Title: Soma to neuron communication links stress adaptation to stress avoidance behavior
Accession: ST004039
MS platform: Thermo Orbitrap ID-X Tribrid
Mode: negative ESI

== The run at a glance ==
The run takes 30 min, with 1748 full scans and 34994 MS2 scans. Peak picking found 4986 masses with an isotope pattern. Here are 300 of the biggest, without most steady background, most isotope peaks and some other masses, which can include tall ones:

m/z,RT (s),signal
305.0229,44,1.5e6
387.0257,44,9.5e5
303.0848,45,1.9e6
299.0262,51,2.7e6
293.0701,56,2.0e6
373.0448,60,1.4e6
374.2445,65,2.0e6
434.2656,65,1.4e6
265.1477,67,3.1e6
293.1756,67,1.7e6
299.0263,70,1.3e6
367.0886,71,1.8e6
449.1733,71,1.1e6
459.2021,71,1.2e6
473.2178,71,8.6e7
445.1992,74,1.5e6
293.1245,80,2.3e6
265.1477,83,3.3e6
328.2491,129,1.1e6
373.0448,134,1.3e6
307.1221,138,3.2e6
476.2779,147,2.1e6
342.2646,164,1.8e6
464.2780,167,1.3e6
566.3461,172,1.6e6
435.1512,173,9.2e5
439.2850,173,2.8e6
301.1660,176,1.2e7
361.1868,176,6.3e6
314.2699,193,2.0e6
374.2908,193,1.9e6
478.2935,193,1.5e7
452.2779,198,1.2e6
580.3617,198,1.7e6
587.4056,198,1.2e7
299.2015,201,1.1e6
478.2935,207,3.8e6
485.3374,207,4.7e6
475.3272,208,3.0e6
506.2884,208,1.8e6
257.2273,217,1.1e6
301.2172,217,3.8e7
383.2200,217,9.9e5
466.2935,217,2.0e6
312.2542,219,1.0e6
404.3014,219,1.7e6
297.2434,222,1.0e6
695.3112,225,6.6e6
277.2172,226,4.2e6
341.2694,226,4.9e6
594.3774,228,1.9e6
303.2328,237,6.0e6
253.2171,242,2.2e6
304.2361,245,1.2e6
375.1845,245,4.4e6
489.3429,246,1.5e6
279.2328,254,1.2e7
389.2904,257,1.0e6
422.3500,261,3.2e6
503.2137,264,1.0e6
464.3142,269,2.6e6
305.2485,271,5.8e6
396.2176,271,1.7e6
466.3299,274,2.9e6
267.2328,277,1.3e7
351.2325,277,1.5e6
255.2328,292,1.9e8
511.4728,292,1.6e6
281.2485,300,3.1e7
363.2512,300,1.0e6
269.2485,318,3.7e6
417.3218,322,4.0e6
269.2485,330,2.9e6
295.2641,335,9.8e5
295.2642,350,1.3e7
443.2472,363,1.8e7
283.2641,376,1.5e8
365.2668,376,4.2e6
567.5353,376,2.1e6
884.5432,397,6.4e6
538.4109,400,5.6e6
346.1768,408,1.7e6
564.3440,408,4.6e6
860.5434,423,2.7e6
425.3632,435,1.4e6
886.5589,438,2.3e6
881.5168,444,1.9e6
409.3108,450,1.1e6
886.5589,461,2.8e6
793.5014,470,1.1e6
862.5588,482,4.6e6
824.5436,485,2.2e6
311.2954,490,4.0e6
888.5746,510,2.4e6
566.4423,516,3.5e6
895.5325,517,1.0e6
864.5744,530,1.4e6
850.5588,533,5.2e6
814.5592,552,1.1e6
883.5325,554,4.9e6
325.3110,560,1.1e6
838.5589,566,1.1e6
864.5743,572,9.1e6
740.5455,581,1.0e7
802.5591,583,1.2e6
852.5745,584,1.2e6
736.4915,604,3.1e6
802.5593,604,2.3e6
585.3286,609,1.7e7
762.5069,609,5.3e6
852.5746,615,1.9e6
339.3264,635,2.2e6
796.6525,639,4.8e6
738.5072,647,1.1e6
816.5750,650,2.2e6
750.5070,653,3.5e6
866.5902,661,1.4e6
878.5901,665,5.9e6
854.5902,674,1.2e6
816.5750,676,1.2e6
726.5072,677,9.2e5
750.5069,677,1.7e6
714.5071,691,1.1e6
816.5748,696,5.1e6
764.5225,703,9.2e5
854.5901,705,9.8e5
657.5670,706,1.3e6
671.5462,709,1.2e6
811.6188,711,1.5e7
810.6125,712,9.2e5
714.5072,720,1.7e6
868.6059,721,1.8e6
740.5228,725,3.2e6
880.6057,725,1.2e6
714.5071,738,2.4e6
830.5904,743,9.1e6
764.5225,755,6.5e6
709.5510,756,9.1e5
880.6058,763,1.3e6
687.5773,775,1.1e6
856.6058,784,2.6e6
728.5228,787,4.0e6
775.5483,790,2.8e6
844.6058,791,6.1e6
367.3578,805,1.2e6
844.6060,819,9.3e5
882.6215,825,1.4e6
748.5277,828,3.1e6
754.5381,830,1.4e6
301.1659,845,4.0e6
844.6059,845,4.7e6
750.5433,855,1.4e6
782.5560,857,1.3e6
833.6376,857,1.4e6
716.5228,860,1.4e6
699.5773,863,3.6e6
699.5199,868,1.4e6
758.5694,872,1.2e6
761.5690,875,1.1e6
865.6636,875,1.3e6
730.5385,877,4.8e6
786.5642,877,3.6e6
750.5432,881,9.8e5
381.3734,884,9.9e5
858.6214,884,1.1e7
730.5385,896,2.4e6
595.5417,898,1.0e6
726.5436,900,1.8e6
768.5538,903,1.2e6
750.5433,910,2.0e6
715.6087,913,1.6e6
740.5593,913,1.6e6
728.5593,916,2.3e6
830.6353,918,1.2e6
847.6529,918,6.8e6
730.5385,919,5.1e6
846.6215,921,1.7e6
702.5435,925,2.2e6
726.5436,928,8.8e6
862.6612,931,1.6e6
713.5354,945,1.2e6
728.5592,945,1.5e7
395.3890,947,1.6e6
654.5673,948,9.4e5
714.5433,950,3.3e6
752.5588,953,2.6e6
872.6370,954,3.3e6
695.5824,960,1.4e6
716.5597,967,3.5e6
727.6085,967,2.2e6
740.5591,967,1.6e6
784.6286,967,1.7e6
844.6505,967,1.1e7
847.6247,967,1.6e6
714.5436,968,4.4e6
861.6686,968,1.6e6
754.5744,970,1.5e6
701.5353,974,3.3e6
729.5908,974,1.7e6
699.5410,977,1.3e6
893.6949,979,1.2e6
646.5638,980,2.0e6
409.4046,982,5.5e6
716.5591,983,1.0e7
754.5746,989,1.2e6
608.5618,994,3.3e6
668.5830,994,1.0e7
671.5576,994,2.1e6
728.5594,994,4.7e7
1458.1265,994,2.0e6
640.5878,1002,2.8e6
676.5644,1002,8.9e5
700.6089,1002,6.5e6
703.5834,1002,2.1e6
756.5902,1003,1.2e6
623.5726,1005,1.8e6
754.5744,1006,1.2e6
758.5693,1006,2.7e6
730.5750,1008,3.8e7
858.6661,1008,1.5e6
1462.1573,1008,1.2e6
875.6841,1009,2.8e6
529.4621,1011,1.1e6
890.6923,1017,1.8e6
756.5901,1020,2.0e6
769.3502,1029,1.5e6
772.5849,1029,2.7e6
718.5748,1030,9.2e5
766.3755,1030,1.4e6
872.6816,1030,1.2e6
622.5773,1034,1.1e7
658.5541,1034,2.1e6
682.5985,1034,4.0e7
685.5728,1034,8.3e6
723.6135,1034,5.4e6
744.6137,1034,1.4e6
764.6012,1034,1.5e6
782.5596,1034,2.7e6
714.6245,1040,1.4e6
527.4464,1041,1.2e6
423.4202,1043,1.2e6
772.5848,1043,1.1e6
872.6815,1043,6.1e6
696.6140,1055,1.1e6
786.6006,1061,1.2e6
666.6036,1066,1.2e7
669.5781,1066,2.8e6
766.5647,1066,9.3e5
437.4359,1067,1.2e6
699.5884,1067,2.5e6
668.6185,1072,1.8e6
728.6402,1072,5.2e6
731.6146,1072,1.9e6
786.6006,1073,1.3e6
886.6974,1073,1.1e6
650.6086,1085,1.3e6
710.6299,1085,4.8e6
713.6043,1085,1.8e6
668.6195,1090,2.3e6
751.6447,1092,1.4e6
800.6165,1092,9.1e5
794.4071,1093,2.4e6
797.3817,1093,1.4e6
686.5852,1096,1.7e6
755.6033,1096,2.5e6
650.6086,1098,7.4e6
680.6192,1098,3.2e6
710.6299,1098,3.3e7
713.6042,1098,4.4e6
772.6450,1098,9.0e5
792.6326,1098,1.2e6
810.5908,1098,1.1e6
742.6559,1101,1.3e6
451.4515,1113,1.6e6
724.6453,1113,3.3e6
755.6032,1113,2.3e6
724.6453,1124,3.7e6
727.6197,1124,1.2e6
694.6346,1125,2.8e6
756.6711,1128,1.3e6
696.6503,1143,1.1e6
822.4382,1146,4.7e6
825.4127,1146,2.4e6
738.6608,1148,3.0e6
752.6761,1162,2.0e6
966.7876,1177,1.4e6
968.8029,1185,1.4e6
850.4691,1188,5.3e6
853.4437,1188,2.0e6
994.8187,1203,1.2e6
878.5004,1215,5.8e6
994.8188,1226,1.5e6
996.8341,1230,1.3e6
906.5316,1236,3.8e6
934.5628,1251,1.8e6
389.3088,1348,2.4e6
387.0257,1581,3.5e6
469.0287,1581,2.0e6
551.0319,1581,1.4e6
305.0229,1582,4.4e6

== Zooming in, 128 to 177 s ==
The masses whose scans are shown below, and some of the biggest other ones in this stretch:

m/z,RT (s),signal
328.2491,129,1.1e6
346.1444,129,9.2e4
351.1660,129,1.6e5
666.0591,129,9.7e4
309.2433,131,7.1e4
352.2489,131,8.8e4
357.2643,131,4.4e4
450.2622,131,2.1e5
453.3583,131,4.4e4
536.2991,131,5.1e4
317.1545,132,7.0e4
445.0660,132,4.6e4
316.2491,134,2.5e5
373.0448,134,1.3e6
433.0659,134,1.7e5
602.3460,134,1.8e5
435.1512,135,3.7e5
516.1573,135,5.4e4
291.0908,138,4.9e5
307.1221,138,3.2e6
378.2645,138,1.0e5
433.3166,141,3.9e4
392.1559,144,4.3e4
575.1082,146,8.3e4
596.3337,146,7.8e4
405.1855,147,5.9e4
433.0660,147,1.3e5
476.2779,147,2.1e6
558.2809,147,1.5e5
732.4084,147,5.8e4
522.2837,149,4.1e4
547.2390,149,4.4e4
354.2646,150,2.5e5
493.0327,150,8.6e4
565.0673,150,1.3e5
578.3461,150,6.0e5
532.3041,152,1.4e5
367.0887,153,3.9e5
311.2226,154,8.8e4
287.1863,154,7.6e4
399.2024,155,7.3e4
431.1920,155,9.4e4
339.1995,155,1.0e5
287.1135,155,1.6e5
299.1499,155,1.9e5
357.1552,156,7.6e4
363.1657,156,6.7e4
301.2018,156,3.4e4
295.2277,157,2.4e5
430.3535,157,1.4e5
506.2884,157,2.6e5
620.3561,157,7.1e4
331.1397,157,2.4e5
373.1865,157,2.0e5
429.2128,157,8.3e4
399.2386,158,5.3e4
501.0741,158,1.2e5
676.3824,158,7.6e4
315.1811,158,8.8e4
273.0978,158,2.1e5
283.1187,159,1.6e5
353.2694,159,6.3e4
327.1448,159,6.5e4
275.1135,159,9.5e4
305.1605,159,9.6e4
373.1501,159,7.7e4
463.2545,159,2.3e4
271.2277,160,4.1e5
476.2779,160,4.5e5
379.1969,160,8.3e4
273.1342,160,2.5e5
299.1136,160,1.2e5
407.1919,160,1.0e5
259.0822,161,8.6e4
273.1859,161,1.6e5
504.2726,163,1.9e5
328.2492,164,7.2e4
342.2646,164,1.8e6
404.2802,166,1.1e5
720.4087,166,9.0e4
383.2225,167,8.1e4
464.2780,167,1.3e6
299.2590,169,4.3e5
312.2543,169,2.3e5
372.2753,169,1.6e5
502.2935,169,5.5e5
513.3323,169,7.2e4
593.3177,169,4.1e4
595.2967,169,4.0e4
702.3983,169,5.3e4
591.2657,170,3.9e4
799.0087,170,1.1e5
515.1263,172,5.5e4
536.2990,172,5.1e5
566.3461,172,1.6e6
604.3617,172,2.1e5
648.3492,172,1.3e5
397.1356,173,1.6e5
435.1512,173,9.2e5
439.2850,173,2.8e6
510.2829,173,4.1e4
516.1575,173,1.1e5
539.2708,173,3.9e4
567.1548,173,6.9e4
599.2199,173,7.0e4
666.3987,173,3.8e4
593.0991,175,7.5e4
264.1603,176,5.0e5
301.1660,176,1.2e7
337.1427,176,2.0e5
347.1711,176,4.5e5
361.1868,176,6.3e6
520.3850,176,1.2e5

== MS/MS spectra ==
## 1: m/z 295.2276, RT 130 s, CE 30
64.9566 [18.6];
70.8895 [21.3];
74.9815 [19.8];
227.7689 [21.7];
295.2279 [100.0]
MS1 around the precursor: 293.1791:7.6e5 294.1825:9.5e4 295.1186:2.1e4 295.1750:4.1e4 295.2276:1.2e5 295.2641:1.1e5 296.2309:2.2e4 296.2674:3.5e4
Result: Best ion formula, uncertain: C18H31O3-. This scan alone may not settle the call. The spectrum may be mixed.

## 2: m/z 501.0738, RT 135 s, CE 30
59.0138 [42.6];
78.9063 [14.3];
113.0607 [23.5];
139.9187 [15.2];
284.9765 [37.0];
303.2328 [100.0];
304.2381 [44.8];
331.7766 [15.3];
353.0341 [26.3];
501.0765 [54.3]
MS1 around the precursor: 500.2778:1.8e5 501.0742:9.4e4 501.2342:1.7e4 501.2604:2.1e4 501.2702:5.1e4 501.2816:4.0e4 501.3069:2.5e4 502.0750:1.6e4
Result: No formula scored well. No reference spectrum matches. The spectrum may be mixed.

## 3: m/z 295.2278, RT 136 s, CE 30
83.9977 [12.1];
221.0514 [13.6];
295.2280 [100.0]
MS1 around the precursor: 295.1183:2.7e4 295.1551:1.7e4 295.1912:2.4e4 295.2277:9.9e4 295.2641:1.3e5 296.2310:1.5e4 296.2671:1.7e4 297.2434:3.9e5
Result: Composition C18H31O3-; not identified further. This scan alone may not settle the call. The spectrum may be mixed.

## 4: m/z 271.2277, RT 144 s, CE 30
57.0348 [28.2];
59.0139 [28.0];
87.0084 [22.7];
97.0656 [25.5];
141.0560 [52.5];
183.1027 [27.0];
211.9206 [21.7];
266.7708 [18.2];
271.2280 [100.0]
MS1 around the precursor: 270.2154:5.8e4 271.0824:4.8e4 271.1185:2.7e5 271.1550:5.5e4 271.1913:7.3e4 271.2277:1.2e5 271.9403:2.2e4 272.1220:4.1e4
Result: Fragments: 97.0656 C6H9O-, 87.0084 C3H3O3-, 59.0139 C2H3O2-, 57.0348 C3H5O-. Best ion formula, uncertain: C16H31O3-. The spectrum may be mixed.

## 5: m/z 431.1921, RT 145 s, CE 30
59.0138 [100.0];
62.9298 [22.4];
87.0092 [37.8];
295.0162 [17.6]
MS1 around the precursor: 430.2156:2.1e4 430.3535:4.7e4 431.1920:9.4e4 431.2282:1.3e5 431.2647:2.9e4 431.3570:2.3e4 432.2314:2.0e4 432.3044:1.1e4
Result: Best ion formula, uncertain: C20H31O10-. The spectrum may be mixed.

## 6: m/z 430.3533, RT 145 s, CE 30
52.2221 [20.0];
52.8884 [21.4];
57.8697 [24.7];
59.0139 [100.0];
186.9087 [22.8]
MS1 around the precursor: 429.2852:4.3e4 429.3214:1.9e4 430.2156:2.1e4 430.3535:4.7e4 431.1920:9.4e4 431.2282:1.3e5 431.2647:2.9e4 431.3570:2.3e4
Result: Best ion formula, uncertain: C24H48NO5-. This scan alone may not settle the call.

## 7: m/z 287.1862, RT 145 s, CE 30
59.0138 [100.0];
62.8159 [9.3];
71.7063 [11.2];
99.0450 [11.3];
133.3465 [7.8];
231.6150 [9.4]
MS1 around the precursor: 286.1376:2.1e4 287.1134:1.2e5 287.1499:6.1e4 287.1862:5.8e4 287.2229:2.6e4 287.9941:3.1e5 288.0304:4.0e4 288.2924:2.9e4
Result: Assigned product ions: 99.0450 C5H7O2-, 59.0138 C2H3O2-. Best ion formula, uncertain: C15H27O5-. The spectrum may be mixed.

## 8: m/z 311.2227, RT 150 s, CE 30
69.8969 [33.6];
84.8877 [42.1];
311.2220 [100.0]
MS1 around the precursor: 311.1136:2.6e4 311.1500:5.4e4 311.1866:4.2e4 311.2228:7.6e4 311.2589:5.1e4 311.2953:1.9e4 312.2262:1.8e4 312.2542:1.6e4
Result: Best ion formula, uncertain: C18H31O4-. This scan alone may not settle the call. The spectrum may be mixed.

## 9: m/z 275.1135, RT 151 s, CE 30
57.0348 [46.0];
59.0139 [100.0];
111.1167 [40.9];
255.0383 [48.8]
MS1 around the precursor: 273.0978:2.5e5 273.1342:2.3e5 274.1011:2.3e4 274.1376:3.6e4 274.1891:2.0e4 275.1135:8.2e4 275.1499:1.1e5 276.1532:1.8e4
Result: Peaks explained: 59.0139 C2H3O2-, 57.0348 C3H5O-. Best ion formula, uncertain: C12H19O7-. The spectrum may be mixed.

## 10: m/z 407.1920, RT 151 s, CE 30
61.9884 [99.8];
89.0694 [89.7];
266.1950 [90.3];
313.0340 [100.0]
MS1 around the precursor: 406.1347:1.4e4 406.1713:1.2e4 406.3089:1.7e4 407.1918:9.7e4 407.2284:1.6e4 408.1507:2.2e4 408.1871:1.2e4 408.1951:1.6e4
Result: Best ion formula, uncertain: C18H31O10-. This scan alone may not settle the call. Some main peaks are unassigned, so the spectrum may be mixed.

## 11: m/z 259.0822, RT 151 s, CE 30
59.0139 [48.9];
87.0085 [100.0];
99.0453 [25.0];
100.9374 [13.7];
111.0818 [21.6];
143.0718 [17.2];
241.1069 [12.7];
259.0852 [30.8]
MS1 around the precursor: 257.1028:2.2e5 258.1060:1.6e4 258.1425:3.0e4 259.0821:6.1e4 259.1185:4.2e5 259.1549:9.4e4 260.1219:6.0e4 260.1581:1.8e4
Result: Peaks explained: 99.0453 C5H7O2-, 87.0085 C3H3O3-, 59.0139 C2H3O2-. Composition C11H15O7-; not identified further.

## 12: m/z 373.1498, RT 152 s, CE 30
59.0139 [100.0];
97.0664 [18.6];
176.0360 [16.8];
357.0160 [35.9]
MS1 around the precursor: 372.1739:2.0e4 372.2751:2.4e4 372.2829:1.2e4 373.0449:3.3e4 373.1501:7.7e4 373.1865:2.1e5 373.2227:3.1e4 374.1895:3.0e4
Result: Assigned ions: 97.0664 C6H9O-, 59.0139 C2H3O2-. Composition C17H25O9-; not identified further.

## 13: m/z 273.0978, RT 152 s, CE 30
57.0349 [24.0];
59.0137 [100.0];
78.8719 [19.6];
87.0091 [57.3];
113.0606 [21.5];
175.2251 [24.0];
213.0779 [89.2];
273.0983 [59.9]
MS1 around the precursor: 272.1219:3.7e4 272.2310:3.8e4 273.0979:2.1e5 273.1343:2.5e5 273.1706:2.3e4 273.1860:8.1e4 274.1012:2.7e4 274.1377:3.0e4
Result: Composition C12H17O7-; not identified further.

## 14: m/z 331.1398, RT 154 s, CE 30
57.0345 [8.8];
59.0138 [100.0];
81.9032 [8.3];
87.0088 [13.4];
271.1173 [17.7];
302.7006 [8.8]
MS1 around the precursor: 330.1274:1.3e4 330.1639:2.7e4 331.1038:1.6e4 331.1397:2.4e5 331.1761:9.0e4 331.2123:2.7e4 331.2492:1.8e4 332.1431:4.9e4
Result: Composition C15H23O8-; not identified further.

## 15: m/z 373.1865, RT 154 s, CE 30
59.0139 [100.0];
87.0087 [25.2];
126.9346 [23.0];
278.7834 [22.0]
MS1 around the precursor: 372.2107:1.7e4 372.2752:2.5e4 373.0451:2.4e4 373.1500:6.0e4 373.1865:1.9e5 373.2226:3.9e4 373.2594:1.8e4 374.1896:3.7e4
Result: Assigned ions: 87.0087 C3H3O3-, 59.0139 C2H3O2-. Composition C18H29O8-; not identified further.

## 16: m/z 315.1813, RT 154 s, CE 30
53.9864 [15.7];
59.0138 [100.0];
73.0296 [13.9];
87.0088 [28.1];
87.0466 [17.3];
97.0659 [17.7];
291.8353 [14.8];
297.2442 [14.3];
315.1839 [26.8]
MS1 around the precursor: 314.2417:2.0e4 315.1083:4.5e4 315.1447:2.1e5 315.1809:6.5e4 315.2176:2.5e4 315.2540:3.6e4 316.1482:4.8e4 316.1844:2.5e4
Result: Assigned product ions: 97.0659 C6H9O-, 87.0088 C3H3O3-, 73.0296 C3H5O2-, 59.0138 C2H3O2-. Composition C16H27O6-; not identified further.

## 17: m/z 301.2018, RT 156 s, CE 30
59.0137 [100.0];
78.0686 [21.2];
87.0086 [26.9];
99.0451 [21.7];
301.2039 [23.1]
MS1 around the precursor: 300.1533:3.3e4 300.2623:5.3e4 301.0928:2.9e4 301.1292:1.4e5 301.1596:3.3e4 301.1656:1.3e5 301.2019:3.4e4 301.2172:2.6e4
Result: Composition C16H29O5-; not identified further.

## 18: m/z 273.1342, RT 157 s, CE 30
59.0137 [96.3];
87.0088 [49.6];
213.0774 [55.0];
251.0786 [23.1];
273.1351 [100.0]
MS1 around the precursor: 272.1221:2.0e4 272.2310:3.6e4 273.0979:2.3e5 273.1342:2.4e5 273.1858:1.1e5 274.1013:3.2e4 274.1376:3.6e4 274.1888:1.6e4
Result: Fragment formulas: 213.0774 C10H13O5-, 87.0088 C3H3O3-, 59.0137 C2H3O2-. Composition C13H21O6-; not identified further.

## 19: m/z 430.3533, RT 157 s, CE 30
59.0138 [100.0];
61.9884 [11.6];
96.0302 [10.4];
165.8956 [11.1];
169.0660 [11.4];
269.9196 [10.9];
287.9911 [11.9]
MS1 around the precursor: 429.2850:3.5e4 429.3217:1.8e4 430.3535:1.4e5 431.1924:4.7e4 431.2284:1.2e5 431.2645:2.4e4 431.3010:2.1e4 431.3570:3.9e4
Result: Fragments: 96.0302 CH6NO4-, 59.0138 C2H3O2-. Best ion formula, uncertain: C24H48NO5-.

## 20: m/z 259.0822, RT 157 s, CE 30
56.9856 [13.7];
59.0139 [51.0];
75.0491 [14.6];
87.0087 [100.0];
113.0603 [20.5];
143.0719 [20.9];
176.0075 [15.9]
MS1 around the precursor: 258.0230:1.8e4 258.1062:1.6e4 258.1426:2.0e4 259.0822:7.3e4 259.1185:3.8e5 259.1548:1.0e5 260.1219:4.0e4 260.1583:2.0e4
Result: Fragment formulas: 143.0719 C7H11O3-, 113.0603 C6H9O2-, 87.0087 C3H3O3-, 59.0139 C2H3O2-. Composition C11H15O7-; not identified further.

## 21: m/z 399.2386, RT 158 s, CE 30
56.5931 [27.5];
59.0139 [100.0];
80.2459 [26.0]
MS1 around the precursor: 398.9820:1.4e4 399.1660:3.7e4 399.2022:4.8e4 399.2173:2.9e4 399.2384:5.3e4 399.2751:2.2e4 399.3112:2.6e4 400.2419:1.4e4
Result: Composition C21H35O7-; not identified further. This scan alone may not settle the call. The spectrum may be mixed.

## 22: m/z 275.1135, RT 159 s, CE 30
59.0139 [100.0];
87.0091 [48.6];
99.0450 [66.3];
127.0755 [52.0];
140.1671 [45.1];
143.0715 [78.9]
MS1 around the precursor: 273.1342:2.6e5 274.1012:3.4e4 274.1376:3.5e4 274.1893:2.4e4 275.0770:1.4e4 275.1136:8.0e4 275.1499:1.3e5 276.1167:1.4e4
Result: Mass differences fit C5H8O4 to 143.0715. Assigned product ions: 143.0715 C7H11O3-, 59.0139 C2H3O2-. Best ion formula, uncertain: C12H19O7-. The spectrum may be mixed.

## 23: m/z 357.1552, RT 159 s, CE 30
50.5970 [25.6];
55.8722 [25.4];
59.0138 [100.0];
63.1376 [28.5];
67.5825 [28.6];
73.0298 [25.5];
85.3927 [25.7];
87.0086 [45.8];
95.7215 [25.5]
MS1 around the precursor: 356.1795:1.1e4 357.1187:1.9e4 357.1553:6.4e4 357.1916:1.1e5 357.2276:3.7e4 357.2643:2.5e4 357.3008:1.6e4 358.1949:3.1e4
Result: Fragment formulas: 87.0086 C3H3O3-, 73.0298 C3H5O2-, 59.0138 C2H3O2-. Composition C17H25O8-; not identified further. The spectrum may be mixed.

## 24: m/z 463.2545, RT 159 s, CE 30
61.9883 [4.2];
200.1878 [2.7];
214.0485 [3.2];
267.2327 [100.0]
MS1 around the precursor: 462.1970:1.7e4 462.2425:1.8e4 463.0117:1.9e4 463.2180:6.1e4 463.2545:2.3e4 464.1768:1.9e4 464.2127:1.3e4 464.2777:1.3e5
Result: Best ion formula, uncertain: C22H39O10-. This ion alone may not settle the call. The spectrum may be mixed.

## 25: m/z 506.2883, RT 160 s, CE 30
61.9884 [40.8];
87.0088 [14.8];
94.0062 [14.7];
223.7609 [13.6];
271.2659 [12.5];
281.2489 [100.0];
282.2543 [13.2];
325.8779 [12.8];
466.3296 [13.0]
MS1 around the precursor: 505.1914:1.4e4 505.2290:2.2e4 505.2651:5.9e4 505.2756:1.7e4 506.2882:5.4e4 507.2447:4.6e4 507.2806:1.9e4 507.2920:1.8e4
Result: Best ion formula, uncertain: C24H45NO8P-. Class: Glycerophospholipids. This scan alone may not settle the call.

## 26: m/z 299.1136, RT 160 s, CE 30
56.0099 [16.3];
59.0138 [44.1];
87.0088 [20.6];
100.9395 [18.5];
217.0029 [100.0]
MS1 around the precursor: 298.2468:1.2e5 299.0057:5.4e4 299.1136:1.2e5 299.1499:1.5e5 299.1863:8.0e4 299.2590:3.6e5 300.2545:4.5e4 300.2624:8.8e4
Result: Best ion formula, uncertain: C14H19O7-. This ion alone may not settle the call. The spectrum may be mixed.

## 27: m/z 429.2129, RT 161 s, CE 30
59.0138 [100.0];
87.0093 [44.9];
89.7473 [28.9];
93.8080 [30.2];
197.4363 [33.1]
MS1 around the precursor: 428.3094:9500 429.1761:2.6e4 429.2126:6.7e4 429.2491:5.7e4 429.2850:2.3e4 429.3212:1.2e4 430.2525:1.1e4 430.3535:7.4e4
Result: Assigned ions: 87.0093 C3H3O3-, 59.0138 C2H3O2-. Best ion formula, uncertain: C21H33O9-. The spectrum may be mixed.

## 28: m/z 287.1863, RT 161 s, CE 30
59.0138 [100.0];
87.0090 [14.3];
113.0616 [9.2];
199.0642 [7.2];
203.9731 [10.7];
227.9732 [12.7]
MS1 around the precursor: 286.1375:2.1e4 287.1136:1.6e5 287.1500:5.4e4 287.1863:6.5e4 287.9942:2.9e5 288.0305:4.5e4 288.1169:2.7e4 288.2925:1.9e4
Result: C15H27O5-; most likely C15H28O5 as [M-H]-. No structure assigned. This scan alone may not settle the call. The spectrum may be mixed.

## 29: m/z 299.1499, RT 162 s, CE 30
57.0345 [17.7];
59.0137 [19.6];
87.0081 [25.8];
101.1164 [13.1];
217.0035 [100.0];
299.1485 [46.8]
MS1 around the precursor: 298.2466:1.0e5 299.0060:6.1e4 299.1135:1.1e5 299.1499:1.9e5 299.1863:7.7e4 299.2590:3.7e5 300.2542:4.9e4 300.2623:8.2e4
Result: Best ion formula, uncertain: C15H23O6-. This ion alone may not settle the call. The spectrum may be mixed.

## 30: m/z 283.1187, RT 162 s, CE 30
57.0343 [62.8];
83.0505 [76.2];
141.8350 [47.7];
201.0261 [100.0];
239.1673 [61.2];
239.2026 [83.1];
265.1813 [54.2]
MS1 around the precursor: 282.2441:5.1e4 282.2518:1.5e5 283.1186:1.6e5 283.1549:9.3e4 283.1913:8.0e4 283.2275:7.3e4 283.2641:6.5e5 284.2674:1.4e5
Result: Best ion formula, uncertain: C14H19O6-. This scan alone may not settle the call. The spectrum may be mixed.

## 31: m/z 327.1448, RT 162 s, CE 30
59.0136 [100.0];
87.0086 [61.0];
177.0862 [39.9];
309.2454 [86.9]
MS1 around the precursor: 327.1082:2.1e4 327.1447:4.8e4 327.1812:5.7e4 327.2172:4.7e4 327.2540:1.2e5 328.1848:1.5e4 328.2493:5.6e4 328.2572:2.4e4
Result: Best ion formula, uncertain: C16H23O7-. This scan alone may not settle the call. The spectrum may be mixed.

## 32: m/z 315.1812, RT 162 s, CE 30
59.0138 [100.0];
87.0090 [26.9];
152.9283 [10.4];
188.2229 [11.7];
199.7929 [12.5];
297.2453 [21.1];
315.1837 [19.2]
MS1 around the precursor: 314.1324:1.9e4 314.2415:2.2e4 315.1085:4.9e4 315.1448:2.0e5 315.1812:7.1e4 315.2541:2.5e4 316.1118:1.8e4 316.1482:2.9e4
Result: Assigned product ions: 87.0090 C3H3O3-, 59.0138 C2H3O2-. Best ion formula, uncertain: C16H27O6-. The spectrum may be mixed.

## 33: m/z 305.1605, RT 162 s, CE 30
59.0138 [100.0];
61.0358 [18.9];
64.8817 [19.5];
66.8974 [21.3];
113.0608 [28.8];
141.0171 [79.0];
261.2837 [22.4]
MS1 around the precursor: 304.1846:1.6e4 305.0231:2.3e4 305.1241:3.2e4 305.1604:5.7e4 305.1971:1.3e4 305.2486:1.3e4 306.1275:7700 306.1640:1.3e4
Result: Best ion formula, uncertain: C14H25O7-. This scan alone may not settle the call. Some main peaks are unassigned, so the spectrum may be mixed. The spectrum may be mixed.

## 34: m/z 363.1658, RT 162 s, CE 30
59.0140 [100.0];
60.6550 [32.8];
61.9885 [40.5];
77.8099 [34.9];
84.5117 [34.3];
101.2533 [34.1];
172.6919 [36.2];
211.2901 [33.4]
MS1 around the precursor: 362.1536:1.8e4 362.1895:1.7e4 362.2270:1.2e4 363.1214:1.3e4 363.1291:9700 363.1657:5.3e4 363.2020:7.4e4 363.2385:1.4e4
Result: Best ion formula, uncertain: C16H27O9-. This scan alone may not settle the call. Some main peaks are unassigned, so the spectrum may be mixed. The spectrum may be mixed.

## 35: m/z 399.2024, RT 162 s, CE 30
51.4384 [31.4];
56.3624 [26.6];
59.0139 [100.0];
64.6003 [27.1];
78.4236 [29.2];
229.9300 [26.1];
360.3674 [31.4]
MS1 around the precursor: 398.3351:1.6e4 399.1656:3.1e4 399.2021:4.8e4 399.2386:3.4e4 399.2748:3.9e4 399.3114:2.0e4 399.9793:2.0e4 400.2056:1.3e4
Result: Best ion formula, uncertain: C20H31O8-. This scan alone may not settle the call. Some main peaks are unassigned, so the spectrum may be mixed. The spectrum may be mixed.

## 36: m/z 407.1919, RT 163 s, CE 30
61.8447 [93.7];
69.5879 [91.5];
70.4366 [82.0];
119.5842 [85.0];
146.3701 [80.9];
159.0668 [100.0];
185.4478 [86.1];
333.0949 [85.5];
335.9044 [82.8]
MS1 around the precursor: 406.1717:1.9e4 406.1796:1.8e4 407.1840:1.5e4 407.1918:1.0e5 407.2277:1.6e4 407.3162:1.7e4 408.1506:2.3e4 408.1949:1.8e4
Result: Best ion formula, uncertain: C18H31O10-. Some main peaks are unassigned, so the spectrum may be mixed.

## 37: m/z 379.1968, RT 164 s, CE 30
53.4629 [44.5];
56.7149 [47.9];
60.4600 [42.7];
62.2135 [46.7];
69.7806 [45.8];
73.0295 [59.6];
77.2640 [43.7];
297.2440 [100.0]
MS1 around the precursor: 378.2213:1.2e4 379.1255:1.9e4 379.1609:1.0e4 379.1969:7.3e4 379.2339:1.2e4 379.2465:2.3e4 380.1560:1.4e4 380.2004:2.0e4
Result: Best ion formula, uncertain: C17H31O9-. This scan alone may not settle the call. Some main peaks are unassigned, so the spectrum may be mixed. The spectrum may be mixed.

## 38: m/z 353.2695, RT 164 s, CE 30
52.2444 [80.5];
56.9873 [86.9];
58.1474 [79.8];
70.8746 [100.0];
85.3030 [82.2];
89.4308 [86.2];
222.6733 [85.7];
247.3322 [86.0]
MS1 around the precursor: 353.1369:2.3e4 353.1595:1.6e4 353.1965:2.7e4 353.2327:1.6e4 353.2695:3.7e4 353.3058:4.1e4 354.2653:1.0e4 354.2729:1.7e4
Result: Composition C21H37O4-; not identified further. This scan alone may not settle the call. Some main peaks are unassigned, so the spectrum may be mixed. The spectrum may be mixed.

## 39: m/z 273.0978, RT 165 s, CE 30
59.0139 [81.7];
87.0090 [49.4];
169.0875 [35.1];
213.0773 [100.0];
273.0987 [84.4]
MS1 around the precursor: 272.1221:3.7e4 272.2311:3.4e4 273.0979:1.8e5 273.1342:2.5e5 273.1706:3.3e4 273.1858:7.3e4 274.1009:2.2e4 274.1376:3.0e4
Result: Peaks explained: 213.0773 C10H13O5-, 169.0875 C9H13O3-, 87.0090 C3H3O3-, 59.0139 C2H3O2-. Composition C12H17O7-; not identified further.

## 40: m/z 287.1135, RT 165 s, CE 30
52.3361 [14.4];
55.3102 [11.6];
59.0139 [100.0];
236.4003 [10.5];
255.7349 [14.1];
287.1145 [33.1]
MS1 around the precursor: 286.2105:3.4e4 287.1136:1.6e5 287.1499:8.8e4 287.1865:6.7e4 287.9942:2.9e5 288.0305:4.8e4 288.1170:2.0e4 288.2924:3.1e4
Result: C13H19O7-; most likely C13H20O7 as [M-H]-. No structure assigned. This scan alone may not settle the call. The spectrum may be mixed.

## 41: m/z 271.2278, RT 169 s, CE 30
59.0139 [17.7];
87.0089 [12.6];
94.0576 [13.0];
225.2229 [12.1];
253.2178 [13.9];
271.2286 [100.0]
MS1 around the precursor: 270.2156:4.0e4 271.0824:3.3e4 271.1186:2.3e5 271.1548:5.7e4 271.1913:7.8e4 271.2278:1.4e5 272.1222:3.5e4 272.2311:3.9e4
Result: Fragments: 253.2178 C16H29O2-, 225.2229 C15H29O-, 87.0089 C3H3O3-, 59.0139 C2H3O2-. Composition C16H31O3-; not identified further.

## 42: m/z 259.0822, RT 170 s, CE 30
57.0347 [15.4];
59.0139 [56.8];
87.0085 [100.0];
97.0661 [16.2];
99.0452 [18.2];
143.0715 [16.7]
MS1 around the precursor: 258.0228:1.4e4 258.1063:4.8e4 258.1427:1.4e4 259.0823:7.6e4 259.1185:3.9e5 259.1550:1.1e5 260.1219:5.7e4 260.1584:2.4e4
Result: Fragment formulas: 87.0085 C3H3O3-, 59.0139 C2H3O2-. Composition C11H15O7-; not identified further.

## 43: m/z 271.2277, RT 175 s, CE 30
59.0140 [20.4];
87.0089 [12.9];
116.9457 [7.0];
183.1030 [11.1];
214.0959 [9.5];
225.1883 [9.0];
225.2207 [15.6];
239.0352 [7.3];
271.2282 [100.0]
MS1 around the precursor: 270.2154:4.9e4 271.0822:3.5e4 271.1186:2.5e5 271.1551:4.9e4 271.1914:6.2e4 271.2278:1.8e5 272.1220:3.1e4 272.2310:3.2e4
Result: Composition C16H31O3-; not identified further. This scan alone may not settle the call. The spectrum may be mixed.

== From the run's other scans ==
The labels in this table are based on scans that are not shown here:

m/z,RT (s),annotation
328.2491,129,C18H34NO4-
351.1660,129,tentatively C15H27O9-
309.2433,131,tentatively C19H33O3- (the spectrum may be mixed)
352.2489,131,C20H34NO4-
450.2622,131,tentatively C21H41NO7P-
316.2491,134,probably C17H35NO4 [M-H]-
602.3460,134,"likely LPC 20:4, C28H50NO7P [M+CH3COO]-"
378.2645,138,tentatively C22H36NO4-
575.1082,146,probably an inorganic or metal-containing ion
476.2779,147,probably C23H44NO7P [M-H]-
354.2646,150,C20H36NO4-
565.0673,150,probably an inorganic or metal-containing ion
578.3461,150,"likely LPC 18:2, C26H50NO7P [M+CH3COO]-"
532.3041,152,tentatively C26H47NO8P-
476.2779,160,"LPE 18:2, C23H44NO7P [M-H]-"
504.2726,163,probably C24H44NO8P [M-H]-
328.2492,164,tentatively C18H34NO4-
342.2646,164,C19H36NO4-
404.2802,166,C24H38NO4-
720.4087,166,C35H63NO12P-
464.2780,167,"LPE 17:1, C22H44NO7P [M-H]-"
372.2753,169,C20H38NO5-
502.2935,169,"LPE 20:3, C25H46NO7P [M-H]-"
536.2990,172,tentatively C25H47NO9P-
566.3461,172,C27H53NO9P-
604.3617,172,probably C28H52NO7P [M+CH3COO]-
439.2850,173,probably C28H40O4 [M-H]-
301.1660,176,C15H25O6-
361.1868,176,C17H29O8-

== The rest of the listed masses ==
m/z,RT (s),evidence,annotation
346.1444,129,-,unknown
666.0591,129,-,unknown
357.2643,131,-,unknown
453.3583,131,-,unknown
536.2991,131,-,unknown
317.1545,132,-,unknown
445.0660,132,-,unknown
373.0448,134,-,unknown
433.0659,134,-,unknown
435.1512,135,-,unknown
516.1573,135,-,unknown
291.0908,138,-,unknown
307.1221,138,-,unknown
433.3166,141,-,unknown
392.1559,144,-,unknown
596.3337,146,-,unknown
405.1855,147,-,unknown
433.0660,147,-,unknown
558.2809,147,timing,probably [M-H+CH3COONa]- of the molecule that gives 476.2779 (C23H44NO7P)
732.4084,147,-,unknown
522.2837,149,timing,probably [M+HCOO]- of the molecule that gives 476.2779 (C23H44NO7P)
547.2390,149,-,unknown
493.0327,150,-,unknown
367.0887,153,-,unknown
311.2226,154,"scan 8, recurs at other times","tentatively C18H31O4- (the spectrum may be mixed) (perhaps background, or a peak's tail)"
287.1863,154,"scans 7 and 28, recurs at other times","probably C15H28O5 [M-H]- (the spectrum may be mixed) (perhaps background, or a peak's tail)"
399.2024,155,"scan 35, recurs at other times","tentatively C20H31O8- (the spectrum may be mixed) (perhaps background, or a peak's tail)"
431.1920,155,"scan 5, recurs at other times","tentatively C20H31O10- (the spectrum may be mixed) (perhaps background, or a peak's tail)"
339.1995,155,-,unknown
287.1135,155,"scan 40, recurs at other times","probably C13H20O7 [M-H]- (the spectrum may be mixed) (perhaps background, or a peak's tail)"
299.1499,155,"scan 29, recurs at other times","tentatively C15H23O6- (the spectrum may be mixed) (perhaps background, or a peak's tail)"
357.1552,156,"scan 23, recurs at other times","C17H25O8- (the spectrum may be mixed) (perhaps background, or a peak's tail)"
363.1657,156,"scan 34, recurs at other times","tentatively C16H27O9- (the spectrum may be mixed) (perhaps background, or a peak's tail)"
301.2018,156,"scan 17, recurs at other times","C16H29O5- (perhaps background, or a peak's tail)"
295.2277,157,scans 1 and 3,tentatively C18H31O3- (the spectrum may be mixed)
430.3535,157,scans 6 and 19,tentatively C24H48NO5-
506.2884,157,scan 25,tentatively C24H45NO8P-
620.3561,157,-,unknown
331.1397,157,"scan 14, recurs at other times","C15H23O8- (perhaps background, or a peak's tail)"
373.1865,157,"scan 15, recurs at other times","C18H29O8- (perhaps background, or a peak's tail)"
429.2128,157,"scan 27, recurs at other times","tentatively C21H33O9- (the spectrum may be mixed) (perhaps background, or a peak's tail)"
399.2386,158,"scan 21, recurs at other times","probably C21H35O7- (the spectrum may be mixed) (perhaps background, or a peak's tail)"
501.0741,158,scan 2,unknown
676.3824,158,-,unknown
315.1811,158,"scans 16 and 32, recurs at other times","C16H27O6- (perhaps background, or a peak's tail)"
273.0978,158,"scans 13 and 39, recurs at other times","C12H17O7- (perhaps background, or a peak's tail)"
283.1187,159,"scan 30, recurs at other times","tentatively C14H19O6- (the spectrum may be mixed) (perhaps background, or a peak's tail)"
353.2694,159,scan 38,probably C21H37O4- (the spectrum may be mixed)
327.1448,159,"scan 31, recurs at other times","tentatively C16H23O7- (the spectrum may be mixed) (perhaps background, or a peak's tail)"
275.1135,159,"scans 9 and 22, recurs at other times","tentatively C12H19O7- (the spectrum may be mixed) (perhaps background, or a peak's tail)"
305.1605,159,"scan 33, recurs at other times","tentatively C14H25O7- (the spectrum may be mixed) (perhaps background, or a peak's tail)"
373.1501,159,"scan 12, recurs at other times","C17H25O9- (perhaps background, or a peak's tail)"
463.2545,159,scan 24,tentatively C22H39O10- (the spectrum may be mixed)
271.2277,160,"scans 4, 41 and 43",tentatively C16H31O3- (the spectrum may be mixed)
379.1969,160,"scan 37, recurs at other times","tentatively C17H31O9- (the spectrum may be mixed) (perhaps background, or a peak's tail)"
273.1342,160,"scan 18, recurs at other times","C13H21O6- (perhaps background, or a peak's tail)"
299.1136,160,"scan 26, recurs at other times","tentatively C14H19O7- (the spectrum may be mixed) (perhaps background, or a peak's tail)"
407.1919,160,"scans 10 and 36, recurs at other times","tentatively C18H31O10- (the spectrum may be mixed) (perhaps background, or a peak's tail)"
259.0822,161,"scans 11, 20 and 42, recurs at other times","C11H15O7- (perhaps background, or a peak's tail)"
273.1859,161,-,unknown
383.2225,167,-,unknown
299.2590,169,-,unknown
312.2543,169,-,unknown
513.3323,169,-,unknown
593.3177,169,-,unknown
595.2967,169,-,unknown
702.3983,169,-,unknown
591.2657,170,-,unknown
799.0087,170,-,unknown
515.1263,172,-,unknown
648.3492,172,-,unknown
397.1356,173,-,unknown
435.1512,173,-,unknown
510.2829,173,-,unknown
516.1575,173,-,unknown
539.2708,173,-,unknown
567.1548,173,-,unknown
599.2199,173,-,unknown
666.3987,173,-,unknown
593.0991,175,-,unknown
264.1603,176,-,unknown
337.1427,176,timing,probably [M+Cl]- of the molecule that gives 301.1660 (C15H26O6)
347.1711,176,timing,probably [M+HCOO]- of the molecule that gives 301.1660 (C15H26O6)
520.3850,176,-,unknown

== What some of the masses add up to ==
- At 147 s, 3 masses probably come from one molecule, C23H44NO7P: 476.2779 [M-H]-, 522.2837 [M+HCOO]- and 558.2809 [M-H+CH3COONa]-.
- At 176 s, 3 masses probably come from one molecule, C15H26O6: 301.1660 [M-H]-, 347.1711 [M+HCOO]- and 337.1427 [M+Cl]-.